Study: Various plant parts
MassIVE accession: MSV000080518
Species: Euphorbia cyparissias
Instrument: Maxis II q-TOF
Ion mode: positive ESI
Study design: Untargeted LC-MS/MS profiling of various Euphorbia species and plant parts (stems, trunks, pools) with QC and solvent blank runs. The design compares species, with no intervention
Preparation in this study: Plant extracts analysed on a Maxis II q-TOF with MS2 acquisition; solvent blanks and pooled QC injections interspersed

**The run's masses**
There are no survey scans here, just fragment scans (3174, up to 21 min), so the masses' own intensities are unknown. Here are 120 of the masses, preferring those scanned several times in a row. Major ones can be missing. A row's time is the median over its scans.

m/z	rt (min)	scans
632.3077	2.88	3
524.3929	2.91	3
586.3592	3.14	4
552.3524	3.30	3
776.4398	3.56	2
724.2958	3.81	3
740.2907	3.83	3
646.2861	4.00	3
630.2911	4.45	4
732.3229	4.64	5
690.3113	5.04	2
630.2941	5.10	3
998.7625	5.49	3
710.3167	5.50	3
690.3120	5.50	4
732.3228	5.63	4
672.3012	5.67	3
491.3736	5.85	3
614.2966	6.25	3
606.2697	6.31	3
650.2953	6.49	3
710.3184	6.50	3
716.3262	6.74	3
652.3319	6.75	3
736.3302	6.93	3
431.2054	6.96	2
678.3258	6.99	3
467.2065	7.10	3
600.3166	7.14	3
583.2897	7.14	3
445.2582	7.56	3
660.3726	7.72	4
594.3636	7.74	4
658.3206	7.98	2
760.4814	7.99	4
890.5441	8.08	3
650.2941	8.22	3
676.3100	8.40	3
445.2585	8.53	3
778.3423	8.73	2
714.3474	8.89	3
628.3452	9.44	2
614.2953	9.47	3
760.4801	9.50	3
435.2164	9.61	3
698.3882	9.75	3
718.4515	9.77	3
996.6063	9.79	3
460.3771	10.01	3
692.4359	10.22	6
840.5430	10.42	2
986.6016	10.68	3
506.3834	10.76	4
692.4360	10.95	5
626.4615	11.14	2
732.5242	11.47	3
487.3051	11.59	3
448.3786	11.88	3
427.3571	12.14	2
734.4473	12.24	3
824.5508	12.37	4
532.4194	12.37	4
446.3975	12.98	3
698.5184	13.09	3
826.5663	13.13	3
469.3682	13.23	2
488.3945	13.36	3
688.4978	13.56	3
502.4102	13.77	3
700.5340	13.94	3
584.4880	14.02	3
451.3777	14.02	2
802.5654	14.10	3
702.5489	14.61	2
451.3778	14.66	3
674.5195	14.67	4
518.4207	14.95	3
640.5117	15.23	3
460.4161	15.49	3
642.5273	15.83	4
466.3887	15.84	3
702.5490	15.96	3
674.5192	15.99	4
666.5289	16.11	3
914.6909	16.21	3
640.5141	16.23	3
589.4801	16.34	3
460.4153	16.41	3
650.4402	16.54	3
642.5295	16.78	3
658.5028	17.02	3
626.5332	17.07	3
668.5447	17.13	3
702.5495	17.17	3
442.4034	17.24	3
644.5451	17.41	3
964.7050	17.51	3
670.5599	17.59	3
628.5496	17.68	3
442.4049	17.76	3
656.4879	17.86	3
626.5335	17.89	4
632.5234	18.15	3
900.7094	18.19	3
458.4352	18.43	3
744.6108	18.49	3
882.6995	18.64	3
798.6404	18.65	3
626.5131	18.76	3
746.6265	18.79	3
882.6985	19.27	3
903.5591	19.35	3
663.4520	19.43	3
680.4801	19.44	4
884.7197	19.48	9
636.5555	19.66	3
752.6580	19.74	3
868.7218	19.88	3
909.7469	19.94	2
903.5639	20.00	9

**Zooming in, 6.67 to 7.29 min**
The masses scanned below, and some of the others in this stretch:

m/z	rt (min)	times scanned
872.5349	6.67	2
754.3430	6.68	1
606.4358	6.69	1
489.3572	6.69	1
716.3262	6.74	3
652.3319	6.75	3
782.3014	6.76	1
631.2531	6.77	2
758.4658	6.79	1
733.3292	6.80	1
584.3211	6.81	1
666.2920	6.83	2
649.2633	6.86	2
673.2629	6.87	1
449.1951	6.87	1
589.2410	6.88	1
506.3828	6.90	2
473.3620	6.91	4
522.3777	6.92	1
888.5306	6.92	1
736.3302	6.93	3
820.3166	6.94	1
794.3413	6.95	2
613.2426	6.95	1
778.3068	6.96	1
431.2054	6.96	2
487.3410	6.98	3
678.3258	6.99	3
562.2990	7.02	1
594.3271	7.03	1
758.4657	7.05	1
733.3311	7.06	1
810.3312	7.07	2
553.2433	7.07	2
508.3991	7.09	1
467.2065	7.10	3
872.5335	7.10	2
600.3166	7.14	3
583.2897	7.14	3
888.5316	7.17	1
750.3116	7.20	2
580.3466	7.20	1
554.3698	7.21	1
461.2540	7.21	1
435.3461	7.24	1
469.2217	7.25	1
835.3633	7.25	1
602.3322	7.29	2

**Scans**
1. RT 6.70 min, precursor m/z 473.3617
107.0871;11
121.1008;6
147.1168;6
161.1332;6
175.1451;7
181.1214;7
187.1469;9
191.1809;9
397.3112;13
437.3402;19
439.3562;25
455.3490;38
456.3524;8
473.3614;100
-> Composition C30H49O4+; not identified further. (p = 1.00). Likely class: Prenol lipids.
Assigned peaks: 107.0871: C8H11+ | 147.1168: C11H15+ | 161.1332: C12H17+ | 181.1214: C11H17O2+ | 187.1469: C14H19+ | 191.1809: C14H23+ | 397.3112: C27H41O2+ (loss of C3H8O2) | 437.3402: C30H45O2+ (loss of 2 H2O) | 455.3490: C30H47O3+ (loss of H2O) | 473.3614: C30H49O4+ (precursor)

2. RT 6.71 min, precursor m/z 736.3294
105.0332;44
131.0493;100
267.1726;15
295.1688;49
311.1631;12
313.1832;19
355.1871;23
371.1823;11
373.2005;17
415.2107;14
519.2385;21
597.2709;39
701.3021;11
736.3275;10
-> Tentative composition C40H50NO12+. Another ion of the same compound would help confirm this. (p = 0.84).
Assigned peaks: 105.0332: C7H5O+ | 131.0493: C9H7O+ | 267.1726: C19H23O+ | 295.1688: C20H23O2+ | 311.1631: C20H23O3+ | 313.1832: C13H29O8+ | 355.1871: C22H27O4+ | 373.2005: C22H29O5+ | 415.2107: C24H31O6+ | 597.2709: C33H41O10+ (loss of C7H9NO2) | 701.3021: C40H45O11+ (loss of H2O + NH3) | 736.3275: C40H50NO12+ (precursor)

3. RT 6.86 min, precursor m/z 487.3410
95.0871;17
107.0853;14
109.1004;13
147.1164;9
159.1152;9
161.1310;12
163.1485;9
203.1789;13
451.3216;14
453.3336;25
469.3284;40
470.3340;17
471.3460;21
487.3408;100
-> Tentative composition C30H47O5+. (p = 0.81).
Assigned peaks: 95.0871: C7H11+ | 107.0853: C8H11+ | 109.1004: C8H13+ | 147.1164: C11H15+ | 159.1152: C12H15+ | 161.1310: C12H17+ | 163.1485: C12H19+ | 203.1789: C15H23+ | 451.3216: C30H43O3+ (loss of 2 H2O) | 469.3284: C30H45O4+ (loss of H2O) | 487.3408: C30H47O5+ (precursor)

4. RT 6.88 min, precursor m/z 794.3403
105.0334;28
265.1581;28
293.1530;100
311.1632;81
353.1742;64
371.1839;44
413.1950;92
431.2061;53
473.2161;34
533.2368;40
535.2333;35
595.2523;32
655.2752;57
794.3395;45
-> [M+NH4]+ of C42H48O14; a weak lead is Trigoheterin B, C=C(C)C1(OC(C)=O)C(OC(=O)c2ccccc2)C(C)C2(O)C(C(OC(C)=O)C3(C)OC4(C(OC(=O)c5ccccc5)C(C)CC24)C3OC(C)=O)C1OC(C)=O or something close to it. (p = 0.51).
Assigned peaks: 105.0334: C7H5O+ | 265.1581: C19H21O+ | 293.1530: C20H21O2+ | 311.1632: C20H23O3+ | 353.1742: C22H25O4+ | 371.1839: C22H27O5+ | 413.1950: C24H29O6+ | 431.2061: C24H31O7+ | 473.2161: C26H33O8+ | 533.2368: C28H37O10+ | 595.2523: C33H39O10+ (loss of C9H13NO4) | 655.2752: C35H43O12+ (loss of C7H9NO2) | 794.3395: C42H52NO14+ (precursor)

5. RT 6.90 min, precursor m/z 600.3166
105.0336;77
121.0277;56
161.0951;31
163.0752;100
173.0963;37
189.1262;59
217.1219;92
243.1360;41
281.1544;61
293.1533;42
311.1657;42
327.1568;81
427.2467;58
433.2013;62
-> Candidate ion formulas, none certain: C33H46NO9+ 0.23. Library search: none.

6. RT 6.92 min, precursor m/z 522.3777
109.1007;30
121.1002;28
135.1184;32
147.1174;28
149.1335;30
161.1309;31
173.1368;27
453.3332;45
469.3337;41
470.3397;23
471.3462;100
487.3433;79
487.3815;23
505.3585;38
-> Ion C30H52NO6+, likely [M+NH4]+ of C30H48O6; structure open. (p = 0.94).
Assigned peaks: 109.1007: C8H13+ | 135.1184: C10H15+ | 147.1174: C11H15+ | 149.1335: C11H17+ | 161.1309: C12H17+ | 469.3337: C30H45O4+ (loss of 2 H2O + NH3) | 487.3433: C30H47O5+ (loss of H2O + NH3)

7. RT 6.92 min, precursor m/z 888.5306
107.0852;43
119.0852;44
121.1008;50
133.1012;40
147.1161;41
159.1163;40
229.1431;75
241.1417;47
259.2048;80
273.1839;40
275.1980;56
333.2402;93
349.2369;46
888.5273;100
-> No confident formula. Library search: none.

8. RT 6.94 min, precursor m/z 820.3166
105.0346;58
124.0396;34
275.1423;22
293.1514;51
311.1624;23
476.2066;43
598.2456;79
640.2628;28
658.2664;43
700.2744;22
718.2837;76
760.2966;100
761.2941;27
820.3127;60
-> Ion C43H50NO15+, likely [M+H]+ of C43H49NO15; structure open. (p = 0.80).
Assigned peaks: 105.0346: C7H5O+ | 124.0396: C6H6NO2+ | 275.1423: C20H19O+ | 293.1514: C20H21O2+ | 311.1624: C20H23O3+ | 700.2744: C39H42NO11+ (loss of C4H8O4) | 718.2837: C39H44NO12+ (loss of C4H6O3) | 760.2966: C41H46NO13+ (loss of C2H4O2) | 820.3127: C43H50NO15+ (precursor)

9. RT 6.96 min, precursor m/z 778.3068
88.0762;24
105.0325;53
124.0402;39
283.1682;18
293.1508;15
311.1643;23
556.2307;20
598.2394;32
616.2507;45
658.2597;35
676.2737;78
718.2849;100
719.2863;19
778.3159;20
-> Ion C41H48NO14+, likely [M+H]+ of C41H47NO14; structure open. (p = 0.80).
Assigned peaks: 88.0762: C4H10NO+ | 105.0325: C7H5O+ | 124.0402: C6H6NO2+ | 283.1682: C19H23O2+ | 293.1508: C20H21O2+ | 311.1643: C20H23O3+ | 556.2307: C33H34NO7+ | 598.2394: C35H36NO8+ (loss of C6H12O6) | 616.2507: C35H38NO9+ (loss of C6H10O5) | 658.2597: C37H40NO10+ (loss of C4H8O4) | 676.2737: C37H42NO11+ (loss of C4H6O3) | 718.2849: C39H44NO12+ (loss of C2H4O2)

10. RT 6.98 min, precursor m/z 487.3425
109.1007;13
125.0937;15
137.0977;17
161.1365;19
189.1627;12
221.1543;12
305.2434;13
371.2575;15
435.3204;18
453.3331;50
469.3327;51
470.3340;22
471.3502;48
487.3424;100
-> Tentative composition C30H47O5+. (p = 0.77).
Assigned peaks: 109.1007: C8H13+ | 137.0977: C9H13O+ | 189.1627: C14H21+ | 221.1543: C14H21O2+ | 305.2434: C20H33O2+ (loss of C10H14O3) | 371.2575: C24H35O3+ (loss of C6H12O2) | 469.3327: C30H45O4+ (loss of H2O) | 487.3424: C30H47O5+ (precursor)

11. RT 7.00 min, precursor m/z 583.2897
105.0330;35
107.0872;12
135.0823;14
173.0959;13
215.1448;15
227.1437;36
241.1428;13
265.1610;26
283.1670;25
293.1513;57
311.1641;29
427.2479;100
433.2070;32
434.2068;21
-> Tentative composition C33H43O9+. (p = 0.57).
Assigned peaks: 105.0330: C7H5O+ | 107.0872: C8H11+ | 173.0959: C12H13O+ | 215.1448: C15H19O+ | 227.1437: C16H19O+ | 241.1428: C13H21O4+ | 283.1670: C19H23O2+ | 293.1513: C20H21O2+ | 311.1641: C20H23O3+ | 427.2479: C26H35O5+ (loss of C7H8O4)

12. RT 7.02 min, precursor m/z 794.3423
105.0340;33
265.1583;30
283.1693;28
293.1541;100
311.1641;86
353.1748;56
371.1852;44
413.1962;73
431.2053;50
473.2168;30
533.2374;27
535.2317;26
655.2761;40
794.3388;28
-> [M+NH4]+ of C42H48O14; a weak lead is Trigoheterin B, C=C(C)C1(OC(C)=O)C(OC(=O)c2ccccc2)C(C)C2(O)C(C(OC(C)=O)C3(C)OC4(C(OC(=O)c5ccccc5)C(C)CC24)C3OC(C)=O)C1OC(C)=O or something close to it. (p = 0.51).
Assigned peaks: 105.0340: C7H5O+ | 265.1583: C19H21O+ | 283.1693: C19H23O2+ | 293.1541: C20H21O2+ | 311.1641: C20H23O3+ | 353.1748: C22H25O4+ | 371.1852: C22H27O5+ | 431.2053: C24H31O7+ | 533.2374: C28H37O10+ | 655.2761: C35H43O12+ (loss of C7H9NO2) | 794.3388: C42H52NO14+ (precursor)

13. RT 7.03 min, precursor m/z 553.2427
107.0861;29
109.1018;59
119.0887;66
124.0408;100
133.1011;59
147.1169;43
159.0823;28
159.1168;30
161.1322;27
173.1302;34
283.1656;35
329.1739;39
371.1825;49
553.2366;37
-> Fragments with one fitting formula: 109.1018 C8H13+, 107.0861 C8H11+. No confident formula. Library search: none.

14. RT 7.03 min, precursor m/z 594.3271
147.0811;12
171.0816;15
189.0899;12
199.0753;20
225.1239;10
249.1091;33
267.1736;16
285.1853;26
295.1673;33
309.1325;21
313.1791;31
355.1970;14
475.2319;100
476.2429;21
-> Tentative composition C31H48NO10+. (p = 0.54).
Assigned peaks: 147.0811: C10H11O+ | 171.0816: C12H11O+ | 189.0899: C12H13O2+ | 199.0753: C13H11O2+ | 249.1091: C14H17O4+ | 267.1736: C19H23O+ | 285.1853: C19H25O2+ | 295.1673: C20H23O2+ | 309.1325: C16H21O6+ | 313.1791: C20H25O3+ | 355.1970: C15H31O9+ | 475.2319: C26H35O8+ (loss of C5H13NO2)

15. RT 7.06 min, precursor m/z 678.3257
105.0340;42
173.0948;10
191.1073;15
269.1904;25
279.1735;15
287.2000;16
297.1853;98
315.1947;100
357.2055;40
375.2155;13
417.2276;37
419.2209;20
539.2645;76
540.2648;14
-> Ion C38H48NO10+, likely [M+NH4]+ of C38H44O10; structure open. (p = 0.98).
Assigned peaks: 105.0340: C7H5O+ | 173.0948: C12H13O+ | 191.1073: C12H15O2+ | 269.1904: C19H25O+ | 279.1735: C20H23O+ | 287.2000: C19H27O2+ | 297.1853: C20H25O2+ | 315.1947: C20H27O3+ | 357.2055: C22H29O4+ | 375.2155: C22H31O5+ | 417.2276: C24H33O6+ | 419.2209: C27H31O4+ | 539.2645: C31H39O8+ (loss of C7H9NO2)

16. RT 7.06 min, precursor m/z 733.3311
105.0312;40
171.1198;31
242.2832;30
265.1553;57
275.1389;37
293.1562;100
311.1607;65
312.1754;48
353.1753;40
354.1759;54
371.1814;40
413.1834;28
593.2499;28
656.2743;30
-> No confident formula. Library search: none.

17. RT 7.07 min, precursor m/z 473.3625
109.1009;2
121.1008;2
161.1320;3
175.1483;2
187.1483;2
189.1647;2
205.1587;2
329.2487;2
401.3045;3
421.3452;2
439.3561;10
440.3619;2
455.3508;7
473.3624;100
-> Composition C30H49O4+; not identified further. (p = 0.95). Likely class: Prenol lipids. This scan alone may not settle the call.
Assigned peaks: 109.1009: C8H13+ | 161.1320: C12H17+ | 175.1483: C13H19+ | 187.1483: C14H19+ | 189.1647: C14H21+ | 205.1587: C14H21O+ | 329.2487: C22H33O2+ (loss of C8H16O2) | 401.3045: C26H41O3+ (loss of C4H8O) | 455.3508: C30H47O3+ (loss of H2O) | 473.3624: C30H49O4+ (precursor)

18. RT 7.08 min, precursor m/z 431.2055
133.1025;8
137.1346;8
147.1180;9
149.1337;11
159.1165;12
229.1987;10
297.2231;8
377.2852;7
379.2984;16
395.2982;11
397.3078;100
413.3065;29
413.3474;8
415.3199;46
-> Tentative composition C24H31O7+. This scan alone may not settle the call. Much of the strong signal is not assigned to this ion.

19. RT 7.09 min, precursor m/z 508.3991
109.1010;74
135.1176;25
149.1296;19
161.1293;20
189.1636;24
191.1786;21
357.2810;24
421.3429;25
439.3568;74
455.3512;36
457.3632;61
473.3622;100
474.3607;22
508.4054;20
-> Composition C30H54NO5+; not identified further. (p = 1.00).
Assigned peaks: 109.1010: C8H13+ | 135.1176: C10H15+ | 189.1636: C14H21+ | 191.1786: C14H23+ | 455.3512: C30H47O3+ (loss of 2 H2O + NH3) | 473.3622: C30H49O4+ (loss of H2O + NH3) | 474.3607: C29H48NO4+

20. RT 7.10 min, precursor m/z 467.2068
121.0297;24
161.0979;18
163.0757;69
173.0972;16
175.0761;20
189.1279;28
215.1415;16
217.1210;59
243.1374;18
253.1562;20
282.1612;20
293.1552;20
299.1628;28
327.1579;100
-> Candidate ion formulas, none certain: C27H31O7+ 0.44. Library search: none.

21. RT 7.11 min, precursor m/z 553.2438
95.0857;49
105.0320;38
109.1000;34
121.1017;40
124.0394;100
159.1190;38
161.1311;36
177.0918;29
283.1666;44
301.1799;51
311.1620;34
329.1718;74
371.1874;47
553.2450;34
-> Tentative composition C31H37O9+. Another ion of the same compound would help confirm this. (p = 0.63).
Assigned peaks: 95.0857: C7H11+ | 105.0320: C7H5O+ | 109.1000: C8H13+ | 161.1311: C12H17+ | 177.0918: C11H13O2+ | 283.1666: C19H23O2+ | 301.1799: C19H25O3+ | 311.1620: C20H23O3+ | 329.1718: C20H25O4+ | 371.1874: C22H27O5+ (loss of C9H10O4) | 553.2450: C31H37O9+ (precursor)

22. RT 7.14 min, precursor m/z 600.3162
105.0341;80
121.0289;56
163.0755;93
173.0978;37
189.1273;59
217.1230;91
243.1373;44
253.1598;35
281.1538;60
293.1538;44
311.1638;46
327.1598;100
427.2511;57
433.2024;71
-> Ion C33H46NO9+, likely [M+NH4]+ of C33H42O9; structure open. This scan alone may not settle the call. (p = 0.89).
Assigned peaks: 105.0341: C7H5O+ | 121.0289: C7H5O2+ | 163.0755: C10H11O2+ | 189.1273: C13H17O+ | 217.1230: C14H17O2+ | 243.1373: C16H19O2+ | 253.1598: C18H21O+ | 281.1538: C19H21O2+ | 293.1538: C20H21O2+ | 311.1638: C20H23O3+ | 327.1598: C20H23O4+ | 427.2511: C26H35O5+ (loss of C7H11NO4)

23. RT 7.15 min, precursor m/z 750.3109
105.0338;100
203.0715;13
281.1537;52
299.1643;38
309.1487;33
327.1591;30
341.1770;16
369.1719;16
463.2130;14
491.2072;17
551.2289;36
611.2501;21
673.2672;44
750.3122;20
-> Ion C40H48NO13+, likely [M+NH4]+ of C40H44O13; structure open. (p = 0.99).
Assigned peaks: 105.0338: C7H5O+ | 203.0715: C12H11O3+ | 281.1537: C19H21O2+ | 299.1643: C19H23O3+ | 309.1487: C20H21O3+ | 327.1591: C20H23O4+ | 551.2289: C31H35O9+ (loss of C9H13NO4) | 611.2501: C33H39O11+ (loss of C7H9NO2) | 673.2672: C38H41O11+ (loss of C2H7NO2) | 750.3122: C40H48NO13+ (precursor)

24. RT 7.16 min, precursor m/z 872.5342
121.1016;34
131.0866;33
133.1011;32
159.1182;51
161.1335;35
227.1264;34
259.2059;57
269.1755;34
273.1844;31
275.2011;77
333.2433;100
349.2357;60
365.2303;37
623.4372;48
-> Tentative composition C45H78NO15+. This scan alone may not settle the call. (p = 0.75).
Assigned peaks: 131.0866: C10H11+ | 159.1182: C12H15+ | 161.1335: C12H17+ | 227.1264: C12H19O4+ | 259.2059: C18H27O+ | 269.1755: C15H25O4+ | 273.1844: C18H25O2+ | 275.2011: C18H27O2+ | 333.2433: C21H33O3+ | 349.2357: C21H33O4+ | 365.2303: C21H33O5+ | 623.4372: C32H63O11+

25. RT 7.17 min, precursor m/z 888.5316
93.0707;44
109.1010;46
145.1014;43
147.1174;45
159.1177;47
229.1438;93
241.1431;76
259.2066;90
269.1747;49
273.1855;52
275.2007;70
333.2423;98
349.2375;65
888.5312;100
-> Fragments with one fitting formula: 93.0707 C7H9+. No confident formula. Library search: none.

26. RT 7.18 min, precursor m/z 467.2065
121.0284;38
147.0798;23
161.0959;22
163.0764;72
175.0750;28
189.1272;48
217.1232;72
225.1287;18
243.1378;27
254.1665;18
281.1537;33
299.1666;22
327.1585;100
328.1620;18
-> Candidate ion formulas, none certain: C27H31O7+ 0.32. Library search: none.

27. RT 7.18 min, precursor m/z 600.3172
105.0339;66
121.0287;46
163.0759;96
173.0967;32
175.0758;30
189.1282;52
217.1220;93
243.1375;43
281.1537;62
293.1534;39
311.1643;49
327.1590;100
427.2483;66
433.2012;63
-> Ion C33H46NO9+, likely [M+NH4]+ of C33H42O9; structure open. This scan alone may not settle the call. (p = 0.81).
Assigned peaks: 105.0339: C7H5O+ | 121.0287: C7H5O2+ | 163.0759: C10H11O2+ | 173.0967: C12H13O+ | 175.0758: C11H11O2+ | 189.1282: C13H17O+ | 217.1220: C14H17O2+ | 243.1375: C16H19O2+ | 281.1537: C19H21O2+ | 293.1534: C20H21O2+ | 311.1643: C20H23O3+ | 327.1590: C20H23O4+ | 427.2483: C26H35O5+ (loss of C7H11NO4)

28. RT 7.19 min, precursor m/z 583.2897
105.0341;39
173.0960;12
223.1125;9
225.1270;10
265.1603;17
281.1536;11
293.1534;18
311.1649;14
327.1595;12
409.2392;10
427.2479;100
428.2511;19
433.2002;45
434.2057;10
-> Comes out with scan 22, and the two masses fit one molecule, C33H42O9, as [M+NH4]+ there and [M+H]+ here. Without that clue: Candidate ion formulas, none certain: C33H43O9+ 0.30. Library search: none.

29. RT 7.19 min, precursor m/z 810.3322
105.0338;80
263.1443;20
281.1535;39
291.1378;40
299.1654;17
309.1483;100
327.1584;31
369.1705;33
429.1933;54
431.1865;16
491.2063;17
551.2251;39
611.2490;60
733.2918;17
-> Ion C42H52NO15+, likely [M+NH4]+ of C42H48O15; structure open. This scan alone may not settle the call. (p = 0.81).
Assigned peaks: 105.0338: C7H5O+ | 263.1443: C19H19O+ | 281.1535: C19H21O2+ | 291.1378: C20H19O2+ | 299.1654: C19H23O3+ | 309.1483: C20H21O3+ | 327.1584: C20H23O4+ | 551.2251: C31H35O9+ | 611.2490: C33H39O11+ (loss of C9H13NO4)

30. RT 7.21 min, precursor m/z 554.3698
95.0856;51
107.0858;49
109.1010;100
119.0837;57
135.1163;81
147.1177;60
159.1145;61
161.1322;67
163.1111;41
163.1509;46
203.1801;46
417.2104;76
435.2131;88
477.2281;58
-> Fragments with one fitting formula: 107.0858 C8H11+. No confident formula. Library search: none.

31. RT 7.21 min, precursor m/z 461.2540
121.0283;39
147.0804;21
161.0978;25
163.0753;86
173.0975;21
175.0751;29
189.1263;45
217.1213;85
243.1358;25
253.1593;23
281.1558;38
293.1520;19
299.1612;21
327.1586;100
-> Ion C26H37O7+, likely [M+H]+ of C26H36O7; structure open. (p = 0.70).
Assigned peaks: 121.0283: C7H5O2+ | 147.0804: C10H11O+ | 163.0753: C10H11O2+ | 173.0975: C12H13O+ | 175.0751: C11H11O2+ | 189.1263: C13H17O+ | 217.1213: C14H17O2+ | 243.1358: C16H19O2+ | 253.1593: C18H21O+ | 299.1612: C19H23O3+ (loss of C7H14O4) | 327.1586: C20H23O4+ (loss of C6H14O3)

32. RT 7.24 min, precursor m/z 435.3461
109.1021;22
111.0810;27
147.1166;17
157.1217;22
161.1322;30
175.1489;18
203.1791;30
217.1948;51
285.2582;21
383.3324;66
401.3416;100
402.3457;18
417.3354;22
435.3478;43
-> Composition C27H47O4+; not identified further. (p = 1.00).
Assigned peaks: 109.1021: C8H13+ | 111.0810: C7H11O+ | 147.1166: C11H15+ | 157.1217: C9H17O2+ | 161.1322: C12H17+ | 175.1489: C13H19+ | 203.1791: C15H23+ | 217.1948: C16H25+ | 285.2582: C21H33+ (loss of C6H14O4) | 417.3354: C27H45O3+ (loss of H2O) | 435.3478: C27H47O4+ (precursor)

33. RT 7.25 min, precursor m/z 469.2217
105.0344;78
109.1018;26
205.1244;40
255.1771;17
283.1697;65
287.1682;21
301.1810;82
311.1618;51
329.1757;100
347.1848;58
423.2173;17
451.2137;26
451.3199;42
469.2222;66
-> Tentative composition C27H33O7+. (p = 0.80).
Assigned peaks: 105.0344: C7H5O+ | 109.1018: C8H13+ | 283.1697: C19H23O2+ (loss of C8H10O5) | 301.1810: C19H25O3+ (loss of C8H8O4) | 311.1618: C20H23O3+ (loss of C7H10O4) | 329.1757: C20H25O4+ (loss of C7H8O3) | 347.1848: C20H27O5+ (loss of C7H6O2) | 423.2173: C26H31O5+ (loss of CH2O2) | 451.2137: C27H31O6+ (loss of H2O) | 469.2222: C27H33O7+ (precursor)

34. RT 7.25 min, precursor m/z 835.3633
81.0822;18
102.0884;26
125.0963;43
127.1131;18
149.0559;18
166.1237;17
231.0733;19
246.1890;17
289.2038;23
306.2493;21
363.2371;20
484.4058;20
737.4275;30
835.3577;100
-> Composition C44H55N2O14+; not identified further. Another ion of the same compound would help confirm this. (p = 0.93).
Assigned peaks: 125.0963: C8H13O+ | 127.1131: C8H15O+ | 149.0559: C4H9N2O4+ | 166.1237: C10H16NO+ | 363.2371: C18H35O7+ | 835.3577: C44H55N2O14+ (precursor)

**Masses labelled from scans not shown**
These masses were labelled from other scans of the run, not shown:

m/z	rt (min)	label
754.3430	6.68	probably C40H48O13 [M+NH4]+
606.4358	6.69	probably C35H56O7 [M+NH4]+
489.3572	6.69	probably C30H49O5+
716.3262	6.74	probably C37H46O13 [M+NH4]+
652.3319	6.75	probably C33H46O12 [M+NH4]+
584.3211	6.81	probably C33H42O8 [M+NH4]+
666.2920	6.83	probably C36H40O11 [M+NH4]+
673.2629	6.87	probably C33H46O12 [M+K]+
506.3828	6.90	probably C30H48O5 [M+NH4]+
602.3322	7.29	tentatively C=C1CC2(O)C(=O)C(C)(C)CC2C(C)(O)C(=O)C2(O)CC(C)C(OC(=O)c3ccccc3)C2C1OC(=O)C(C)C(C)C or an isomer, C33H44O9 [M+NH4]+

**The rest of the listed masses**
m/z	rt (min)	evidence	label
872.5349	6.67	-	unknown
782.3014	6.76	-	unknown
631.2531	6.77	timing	probably [M+H-H2O]+ of the molecule that gives 666.2920 (C36H40O11)
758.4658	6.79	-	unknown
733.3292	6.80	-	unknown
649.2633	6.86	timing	probably [M+H]+ of the molecule that gives 666.2920 (C36H40O11)
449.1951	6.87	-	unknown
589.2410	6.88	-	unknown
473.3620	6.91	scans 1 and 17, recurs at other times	C30H49O4+ (perhaps background, or a peak's tail)
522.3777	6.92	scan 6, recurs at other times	probably C30H48O6 [M+NH4]+ (perhaps background, or a peak's tail)
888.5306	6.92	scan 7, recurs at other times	unknown (perhaps background, or a peak's tail)
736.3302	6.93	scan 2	tentatively C40H50NO12+
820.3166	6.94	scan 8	probably C43H49NO15 [M+H]+
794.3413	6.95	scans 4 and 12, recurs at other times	tentatively Trigoheterin B or an isomer, C42H48O14 [M+NH4]+ (perhaps background, or a peak's tail)
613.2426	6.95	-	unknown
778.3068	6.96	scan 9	probably C41H47NO14 [M+H]+
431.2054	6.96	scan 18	tentatively C24H31O7+ (the spectrum may be mixed)
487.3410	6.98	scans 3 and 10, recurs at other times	tentatively C30H47O5+ (perhaps background, or a peak's tail)
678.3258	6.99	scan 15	probably C38H44O10 [M+NH4]+
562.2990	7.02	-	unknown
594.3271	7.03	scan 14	tentatively C31H48NO10+
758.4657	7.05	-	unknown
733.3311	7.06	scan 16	unknown
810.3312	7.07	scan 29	probably C42H48O15 [M+NH4]+
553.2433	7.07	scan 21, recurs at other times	tentatively C31H37O9+ (perhaps background, or a peak's tail)
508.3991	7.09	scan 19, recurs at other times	C30H54NO5+ (perhaps background, or a peak's tail)
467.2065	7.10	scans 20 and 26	unknown
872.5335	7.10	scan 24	tentatively C45H78NO15+
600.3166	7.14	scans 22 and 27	probably C33H42O9 [M+NH4]+
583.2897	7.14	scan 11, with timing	probably [M+H]+ of the molecule that gives 600.3166 (C33H42O9)
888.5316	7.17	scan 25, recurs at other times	unknown (perhaps background, or a peak's tail)
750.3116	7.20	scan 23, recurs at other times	probably C40H44O13 [M+NH4]+ (perhaps background, or a peak's tail)
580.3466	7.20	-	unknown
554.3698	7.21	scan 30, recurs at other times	unknown (perhaps background, or a peak's tail)
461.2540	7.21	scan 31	probably C26H36O7 [M+H]+
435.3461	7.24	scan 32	C27H47O4+
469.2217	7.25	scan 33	tentatively C27H33O7+
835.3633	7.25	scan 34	probably C44H55N2O14+

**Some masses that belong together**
- At 6.83 min, 3 masses probably come from one molecule, C36H40O11: 666.2920 [M+NH4]+, 649.2633 [M+H]+ and 631.2531 [M+H-H2O]+.
- At 7.14 min, 2 masses probably come from one molecule, C33H42O9: 600.3166 [M+NH4]+ and 583.2897 [M+H]+.